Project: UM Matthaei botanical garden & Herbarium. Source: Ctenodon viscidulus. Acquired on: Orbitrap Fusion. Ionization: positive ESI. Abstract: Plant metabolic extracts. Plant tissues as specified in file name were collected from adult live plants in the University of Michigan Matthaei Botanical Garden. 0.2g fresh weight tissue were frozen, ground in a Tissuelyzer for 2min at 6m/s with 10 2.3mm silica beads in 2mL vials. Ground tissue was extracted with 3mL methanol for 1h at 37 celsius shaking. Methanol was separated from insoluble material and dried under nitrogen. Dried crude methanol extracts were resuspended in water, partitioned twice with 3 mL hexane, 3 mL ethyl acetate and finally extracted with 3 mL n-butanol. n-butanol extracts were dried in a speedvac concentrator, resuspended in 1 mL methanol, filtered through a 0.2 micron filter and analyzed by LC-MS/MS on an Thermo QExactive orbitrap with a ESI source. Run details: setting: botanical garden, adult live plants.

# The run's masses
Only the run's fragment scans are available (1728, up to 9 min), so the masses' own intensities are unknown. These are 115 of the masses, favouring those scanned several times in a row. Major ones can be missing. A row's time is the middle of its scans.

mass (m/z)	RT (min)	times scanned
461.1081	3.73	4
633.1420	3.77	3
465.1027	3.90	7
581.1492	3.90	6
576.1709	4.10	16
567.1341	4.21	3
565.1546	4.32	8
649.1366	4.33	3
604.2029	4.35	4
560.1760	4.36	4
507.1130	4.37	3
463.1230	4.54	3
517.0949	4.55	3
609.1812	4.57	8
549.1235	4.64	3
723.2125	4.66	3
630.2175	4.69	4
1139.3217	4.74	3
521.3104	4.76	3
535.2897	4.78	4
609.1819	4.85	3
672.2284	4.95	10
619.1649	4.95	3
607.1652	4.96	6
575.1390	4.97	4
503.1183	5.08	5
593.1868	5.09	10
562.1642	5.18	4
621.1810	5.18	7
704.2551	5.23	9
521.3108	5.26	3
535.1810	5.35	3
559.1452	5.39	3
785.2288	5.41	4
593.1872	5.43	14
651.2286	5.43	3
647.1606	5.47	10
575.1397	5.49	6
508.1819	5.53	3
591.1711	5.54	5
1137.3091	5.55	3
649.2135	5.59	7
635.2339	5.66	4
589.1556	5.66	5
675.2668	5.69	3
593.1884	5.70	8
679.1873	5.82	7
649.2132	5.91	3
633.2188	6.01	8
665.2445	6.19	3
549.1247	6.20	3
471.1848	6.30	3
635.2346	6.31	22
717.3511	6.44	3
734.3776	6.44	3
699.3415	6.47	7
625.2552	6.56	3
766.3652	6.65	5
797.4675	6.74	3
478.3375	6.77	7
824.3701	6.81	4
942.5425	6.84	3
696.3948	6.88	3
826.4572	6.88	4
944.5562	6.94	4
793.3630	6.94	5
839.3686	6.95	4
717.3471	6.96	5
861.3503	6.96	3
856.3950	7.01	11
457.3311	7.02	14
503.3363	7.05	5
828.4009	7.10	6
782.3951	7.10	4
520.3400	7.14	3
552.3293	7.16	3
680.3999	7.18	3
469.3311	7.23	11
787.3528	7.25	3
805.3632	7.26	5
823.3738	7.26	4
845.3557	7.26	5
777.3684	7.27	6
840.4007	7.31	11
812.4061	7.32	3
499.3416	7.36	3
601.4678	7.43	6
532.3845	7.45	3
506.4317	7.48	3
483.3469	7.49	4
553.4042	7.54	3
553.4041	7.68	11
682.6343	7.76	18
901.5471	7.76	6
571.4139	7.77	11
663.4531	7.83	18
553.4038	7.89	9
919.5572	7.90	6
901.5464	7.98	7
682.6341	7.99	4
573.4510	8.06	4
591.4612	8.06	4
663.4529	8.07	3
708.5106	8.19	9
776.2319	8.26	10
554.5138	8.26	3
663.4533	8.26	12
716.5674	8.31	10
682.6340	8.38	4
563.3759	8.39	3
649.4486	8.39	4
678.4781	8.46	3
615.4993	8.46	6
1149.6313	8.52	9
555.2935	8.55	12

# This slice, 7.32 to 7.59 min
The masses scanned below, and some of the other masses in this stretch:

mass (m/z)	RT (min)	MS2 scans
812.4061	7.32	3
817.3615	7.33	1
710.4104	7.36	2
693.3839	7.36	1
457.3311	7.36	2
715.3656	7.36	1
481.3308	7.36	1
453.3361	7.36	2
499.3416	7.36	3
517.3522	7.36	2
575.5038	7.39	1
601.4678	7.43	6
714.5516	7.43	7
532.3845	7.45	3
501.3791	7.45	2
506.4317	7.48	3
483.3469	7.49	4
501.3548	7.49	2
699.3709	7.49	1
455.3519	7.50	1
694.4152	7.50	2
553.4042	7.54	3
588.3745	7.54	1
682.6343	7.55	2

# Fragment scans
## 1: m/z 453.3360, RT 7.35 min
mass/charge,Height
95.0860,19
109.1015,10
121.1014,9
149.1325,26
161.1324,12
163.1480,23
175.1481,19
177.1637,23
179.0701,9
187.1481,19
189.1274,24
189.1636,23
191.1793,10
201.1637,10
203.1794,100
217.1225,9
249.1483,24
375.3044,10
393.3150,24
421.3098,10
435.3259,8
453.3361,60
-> Assigned ions: 393.3150 C28H41O+, 203.1794 C15H23+, 189.1274 C13H17O+, 149.1325 C11H17+. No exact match. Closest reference: methyl betulonate, C=C(C)C1CCC2(C(=O)OC)CCC3(C)C(CCC4C5(C)CCC(=O)C(C)(C)C5CCC43C)C12 ([M+H-H2O]+ 451.3571), shifted by +1.9793 (+O -CH2). That gives C30H45O3+. The formula is firmer than the structure.

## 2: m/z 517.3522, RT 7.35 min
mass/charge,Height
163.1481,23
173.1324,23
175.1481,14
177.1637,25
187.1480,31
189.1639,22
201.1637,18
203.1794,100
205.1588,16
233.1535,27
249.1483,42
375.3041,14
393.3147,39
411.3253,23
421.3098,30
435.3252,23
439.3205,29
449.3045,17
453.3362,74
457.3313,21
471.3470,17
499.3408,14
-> Peaks explained: 453.3362 C30H45O3+, 203.1794 C15H23+. The ion is C31H49O6+.

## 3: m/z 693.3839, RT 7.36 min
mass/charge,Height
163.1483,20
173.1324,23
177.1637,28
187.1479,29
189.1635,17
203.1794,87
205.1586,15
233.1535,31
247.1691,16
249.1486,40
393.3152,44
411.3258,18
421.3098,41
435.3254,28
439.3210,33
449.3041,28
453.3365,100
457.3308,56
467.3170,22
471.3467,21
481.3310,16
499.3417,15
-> Peaks explained: 453.3365 C30H45O3+, 203.1794 C15H23+. Likely formula C37H56O12 ([M+H]+, ion C37H57O12+).

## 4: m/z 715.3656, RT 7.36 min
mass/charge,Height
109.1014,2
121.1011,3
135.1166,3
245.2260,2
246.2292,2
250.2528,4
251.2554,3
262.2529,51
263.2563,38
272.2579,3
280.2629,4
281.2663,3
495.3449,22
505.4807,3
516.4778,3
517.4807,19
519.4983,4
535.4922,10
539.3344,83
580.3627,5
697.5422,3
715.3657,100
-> Elutes with scan 3, and together they fit one molecule, C37H56O12, as [M+H]+ there and [M+Na]+ here. That would make the ion C37H56NaO12+.

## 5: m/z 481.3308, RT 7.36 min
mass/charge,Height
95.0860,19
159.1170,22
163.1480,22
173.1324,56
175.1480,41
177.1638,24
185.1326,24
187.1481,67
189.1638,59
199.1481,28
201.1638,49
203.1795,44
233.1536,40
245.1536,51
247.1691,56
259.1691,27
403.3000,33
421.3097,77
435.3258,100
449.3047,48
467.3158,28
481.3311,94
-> The ion is C31H45O4+. This ion alone may not settle the call.

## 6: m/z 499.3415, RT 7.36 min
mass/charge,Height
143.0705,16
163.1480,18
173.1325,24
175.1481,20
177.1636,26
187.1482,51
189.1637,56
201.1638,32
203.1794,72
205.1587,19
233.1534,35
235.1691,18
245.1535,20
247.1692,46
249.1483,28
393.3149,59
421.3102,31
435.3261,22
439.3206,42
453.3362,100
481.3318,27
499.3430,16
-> Assigned product ions: 453.3362 C30H45O3+, 393.3149 C28H41O+, 203.1794 C15H23+. The ion is C31H47O5+.

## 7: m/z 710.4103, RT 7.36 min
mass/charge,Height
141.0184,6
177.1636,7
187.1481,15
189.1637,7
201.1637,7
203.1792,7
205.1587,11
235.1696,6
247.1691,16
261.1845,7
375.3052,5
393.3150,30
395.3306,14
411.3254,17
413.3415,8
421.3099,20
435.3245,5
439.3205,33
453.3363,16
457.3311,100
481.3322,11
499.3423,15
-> Appears at about the same time as scan 3, and together they fit one molecule, C37H56O12, as [M+H]+ there and [M+NH4]+ here. The ion is then C37H60NO12+.

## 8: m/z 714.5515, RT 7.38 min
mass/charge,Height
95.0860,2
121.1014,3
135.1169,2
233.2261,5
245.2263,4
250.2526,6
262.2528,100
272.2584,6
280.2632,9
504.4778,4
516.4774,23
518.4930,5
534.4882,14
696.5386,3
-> Precursor loses C6H12O6 to 534.4882. Peaks explained: 534.4882 C34H64NO3+, 516.4774 C34H62NO2+, 280.2632 C18H34NO+, 272.2584 C16H34NO2+, 262.2528 C18H32N+, 250.2526 C17H32N+. Tentatively the lipid HexCer 34:2;O3 (C40H75NO9, [M+H]+).

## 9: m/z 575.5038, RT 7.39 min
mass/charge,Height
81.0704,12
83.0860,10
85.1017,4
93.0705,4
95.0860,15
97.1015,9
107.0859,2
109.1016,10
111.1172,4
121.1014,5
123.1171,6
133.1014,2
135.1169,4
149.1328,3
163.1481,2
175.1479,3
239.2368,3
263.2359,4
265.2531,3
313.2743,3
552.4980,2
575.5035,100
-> Fragment formulas: 123.1171 C9H15+, 109.1016 C8H13+, 97.1015 C7H13+, 95.0860 C7H11+, 83.0860 C6H11+, 81.0704 C6H9+. The ion is C37H67O4+.

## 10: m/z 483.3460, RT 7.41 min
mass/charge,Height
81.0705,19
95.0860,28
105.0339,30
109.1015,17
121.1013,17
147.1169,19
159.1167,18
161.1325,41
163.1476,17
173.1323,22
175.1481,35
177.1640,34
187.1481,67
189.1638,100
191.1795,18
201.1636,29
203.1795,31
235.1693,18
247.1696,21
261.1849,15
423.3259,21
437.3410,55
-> Fragments: 437.3410 C30H45O2+, 189.1638 C14H21+, 187.1481 C14H19+, 177.1640 C13H21+, 175.1481 C13H19+, 161.1325 C12H17+. The ion is C31H47O4+.

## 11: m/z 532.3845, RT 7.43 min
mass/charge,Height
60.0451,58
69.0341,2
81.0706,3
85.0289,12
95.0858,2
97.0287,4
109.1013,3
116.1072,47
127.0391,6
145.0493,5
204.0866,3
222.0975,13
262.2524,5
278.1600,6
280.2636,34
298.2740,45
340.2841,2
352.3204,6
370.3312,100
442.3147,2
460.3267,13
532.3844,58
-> Precursor loses C6H10O5 to 370.3312. Fragment formulas: 370.3312 C22H44NO3+, 60.0451 C2H6NO+. Tentative composition C28H54NO8+.

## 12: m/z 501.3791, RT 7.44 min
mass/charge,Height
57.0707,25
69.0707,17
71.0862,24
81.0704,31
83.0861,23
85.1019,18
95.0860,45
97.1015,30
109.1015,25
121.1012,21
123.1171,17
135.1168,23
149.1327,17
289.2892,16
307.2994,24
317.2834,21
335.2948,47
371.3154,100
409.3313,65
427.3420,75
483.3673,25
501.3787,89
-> Precursor loses H2O to 483.3673. Tentative formulas, best first: C28H53O7+, score 0.89; C29H49N4O3+, score 0.10. The first would be C28H52O7 as [M+H]+. Assuming C28H53O7+: assigned ions: 427.3420 C25H47O5+, 371.3154 C22H43O4+.

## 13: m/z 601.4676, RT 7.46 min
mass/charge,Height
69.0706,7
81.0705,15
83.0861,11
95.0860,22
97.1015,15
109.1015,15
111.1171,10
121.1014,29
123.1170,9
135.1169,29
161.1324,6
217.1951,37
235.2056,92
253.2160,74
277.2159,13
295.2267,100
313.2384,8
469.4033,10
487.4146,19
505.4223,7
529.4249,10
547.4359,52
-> Precursor loses 3 H2O to 547.4359. Tentative formulas, best first: C34H65O8+, score 0.85. The first would be C34H64O8 as [M+H]+. Assuming C34H65O8+: assigned ions: 295.2267 C18H31O3+, 253.2160 C16H29O2+, 235.2056 C16H27O+.

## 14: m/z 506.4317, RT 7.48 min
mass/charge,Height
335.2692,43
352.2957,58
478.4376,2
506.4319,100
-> Peaks explained: 352.2957 C20H38N3O2+, 335.2692 C20H35N2O2+. Tentative composition C30H56N3O3+.

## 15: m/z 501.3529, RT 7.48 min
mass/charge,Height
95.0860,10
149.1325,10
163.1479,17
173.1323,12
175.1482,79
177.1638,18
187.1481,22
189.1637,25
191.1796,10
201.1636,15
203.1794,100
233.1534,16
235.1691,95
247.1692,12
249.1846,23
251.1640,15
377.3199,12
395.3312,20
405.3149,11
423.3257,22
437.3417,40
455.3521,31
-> By mass alone: 173.1323 C13H17+, 163.1479 C12H19+, 149.1325 C11H17+, 95.0860 C7H11+.

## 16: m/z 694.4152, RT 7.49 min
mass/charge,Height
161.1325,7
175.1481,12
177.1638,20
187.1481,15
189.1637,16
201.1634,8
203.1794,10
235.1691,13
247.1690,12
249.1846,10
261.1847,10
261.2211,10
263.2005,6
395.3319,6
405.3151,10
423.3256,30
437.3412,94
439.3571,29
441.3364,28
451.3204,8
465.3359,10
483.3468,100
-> Fragment formulas: 483.3468 C31H47O4+, 437.3412 C30H45O2+. Tentatively COC(=O)C1(C)CCC2(C(=O)O)CCC3(C)C(=CCC4C5(C)CCC(OC6OC(C(=O)O)C(O)C(O)C6O)C(C)(C)C5CCC43C)C2C1 or a related isomer (C37H56O11, [M+NH4]+).

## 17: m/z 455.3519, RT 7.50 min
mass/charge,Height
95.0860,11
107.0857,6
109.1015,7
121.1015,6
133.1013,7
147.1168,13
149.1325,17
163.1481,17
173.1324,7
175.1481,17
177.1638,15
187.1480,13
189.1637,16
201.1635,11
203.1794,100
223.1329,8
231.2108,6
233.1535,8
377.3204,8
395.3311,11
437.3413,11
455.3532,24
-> Fragments: 203.1794 C15H23+, 189.1637 C14H21+, 177.1638 C13H21+, 175.1481 C13H19+, 163.1481 C12H19+, 149.1325 C11H17+. The ion is C30H47O3+.

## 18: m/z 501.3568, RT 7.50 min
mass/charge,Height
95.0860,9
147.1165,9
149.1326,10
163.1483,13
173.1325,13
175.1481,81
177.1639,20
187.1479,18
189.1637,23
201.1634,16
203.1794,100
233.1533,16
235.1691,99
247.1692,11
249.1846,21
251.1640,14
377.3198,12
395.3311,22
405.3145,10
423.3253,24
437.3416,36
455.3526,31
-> Precursor loses CH2O2 to 455.3526, CH2O2 + H2O to 437.3416. Peaks explained: 235.1691 C15H23O2+, 203.1794 C15H23+. Tentatively Pisonolic acid, COC(=O)C1(C)C(O)CCC2(C)C1CCC1(C)C2CC=C2C3CC(C)(C)CCC3(C(=O)O)CCC21C or a related isomer (C31H48O5, [M+H]+).

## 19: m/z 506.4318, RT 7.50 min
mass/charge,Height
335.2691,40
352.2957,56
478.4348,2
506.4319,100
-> Fragments: 352.2957 C20H38N3O2+, 335.2691 C20H35N2O2+. Tentative composition C30H56N3O3+.

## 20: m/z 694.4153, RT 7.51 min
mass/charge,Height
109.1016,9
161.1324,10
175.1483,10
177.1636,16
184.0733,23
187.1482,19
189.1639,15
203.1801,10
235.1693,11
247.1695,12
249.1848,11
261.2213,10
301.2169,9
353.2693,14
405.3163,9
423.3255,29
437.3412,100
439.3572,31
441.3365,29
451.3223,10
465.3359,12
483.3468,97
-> Tentatively COC(=O)C1(C)CCC2(C(=O)O)CCC3(C)C(=CCC4C5(C)CCC(OC6OC(C(=O)O)C(O)C(O)C6O)C(C)(C)C5CCC43C)C2C1 or a related isomer (C37H56O11, [M+NH4]+).

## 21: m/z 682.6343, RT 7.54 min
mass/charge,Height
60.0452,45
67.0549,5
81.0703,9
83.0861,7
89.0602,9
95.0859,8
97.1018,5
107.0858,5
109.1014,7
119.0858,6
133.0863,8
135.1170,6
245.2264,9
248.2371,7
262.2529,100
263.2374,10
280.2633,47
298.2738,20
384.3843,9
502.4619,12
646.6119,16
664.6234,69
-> Precursor loses H2O to 664.6234, 2 H2O to 646.6119. Assigned ions: 664.6234 C42H82NO4+, 646.6119 C42H80NO3+, 298.2738 C18H36NO2+, 280.2633 C18H34NO+, 262.2529 C18H32N+, 60.0452 C2H6NO+. Likely formula C42H83NO5 ([M+H]+, ion C42H84NO5+).

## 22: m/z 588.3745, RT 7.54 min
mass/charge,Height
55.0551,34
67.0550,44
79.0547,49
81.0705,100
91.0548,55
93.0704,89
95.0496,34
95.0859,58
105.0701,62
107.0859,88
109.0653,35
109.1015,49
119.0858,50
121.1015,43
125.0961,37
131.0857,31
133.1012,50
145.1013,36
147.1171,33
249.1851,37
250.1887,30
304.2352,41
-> Peaks explained: 107.0859 C8H11+, 93.0704 C7H9+, 81.0705 C6H9+. Likely formula C30H50O10 ([M+NH4]+, ion C30H54NO10+).

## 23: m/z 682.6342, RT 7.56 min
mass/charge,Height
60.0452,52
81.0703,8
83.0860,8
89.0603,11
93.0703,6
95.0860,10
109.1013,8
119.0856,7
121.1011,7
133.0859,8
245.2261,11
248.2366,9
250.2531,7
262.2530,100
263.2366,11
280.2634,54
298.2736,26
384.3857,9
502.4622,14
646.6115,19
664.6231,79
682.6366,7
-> Precursor loses H2O to 664.6231, 2 H2O to 646.6115. Likely formula C42H83NO5 ([M+H]+, ion C42H84NO5+).

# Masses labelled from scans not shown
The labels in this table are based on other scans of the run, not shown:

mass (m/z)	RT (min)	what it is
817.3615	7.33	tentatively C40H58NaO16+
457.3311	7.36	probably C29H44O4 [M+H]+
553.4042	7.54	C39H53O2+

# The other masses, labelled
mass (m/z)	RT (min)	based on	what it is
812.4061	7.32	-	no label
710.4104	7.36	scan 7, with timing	probably [M+NH4]+ of the molecule that gives 693.3839 (C37H56O12)
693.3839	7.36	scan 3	probably C37H56O12 [M+H]+
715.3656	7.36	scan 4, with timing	probably [M+Na]+ of the molecule that gives 693.3839 (C37H56O12)
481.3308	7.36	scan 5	probably C31H45O4+
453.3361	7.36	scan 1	C30H45O3+
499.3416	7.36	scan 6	C31H47O5+
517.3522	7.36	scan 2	C31H49O6+
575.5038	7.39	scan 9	C37H67O4+
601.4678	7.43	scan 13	no label
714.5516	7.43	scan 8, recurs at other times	tentatively HexCer 34:2;O3, C40H75NO9 [M+H]+ (perhaps background, or a peak's tail)
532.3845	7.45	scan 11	tentatively C28H54NO8+
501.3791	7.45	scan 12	no label
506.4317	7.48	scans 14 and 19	tentatively C30H56N3O3+
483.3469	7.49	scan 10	C31H47O4+
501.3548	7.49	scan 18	tentatively Pisonolic acid or an isomer, C31H48O5 [M+H]+
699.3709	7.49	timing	probably [M+Na]+ of the molecule that gives 694.4152 (C37H56O11)
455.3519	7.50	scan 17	C30H47O3+
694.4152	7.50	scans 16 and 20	tentatively COC(=O)C1(C)CCC2(C(=O)O)CCC3(C)C(=CCC4C5(C)CCC(OC6OC(C(=O)O)C(O)C(O)C6O)C(C)(C)C5CCC43C)C2C1 or an isomer, C37H56O11 [M+NH4]+
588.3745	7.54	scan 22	probably C30H50O10 [M+NH4]+
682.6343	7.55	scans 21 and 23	probably C42H83NO5 [M+H]+

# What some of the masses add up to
- At 7.36 min, 3 masses probably come from one molecule, C37H56O12: 693.3839 [M+H]+, 715.3656 [M+Na]+ and 710.4104 [M+NH4]+.
- At 7.50 min, 2 masses probably come from one molecule, tentatively COC(=O)C1(C)CCC2(C(=O)O)CCC3(C)C(=CCC4C5(C)CCC(OC6OC(C(=O)O)C(O)C(O)C6O)C(C)(C)C5CCC43C)C2C1 or an isomer (C37H56O11): 694.4152 [M+NH4]+ and 699.3709 [M+Na]+.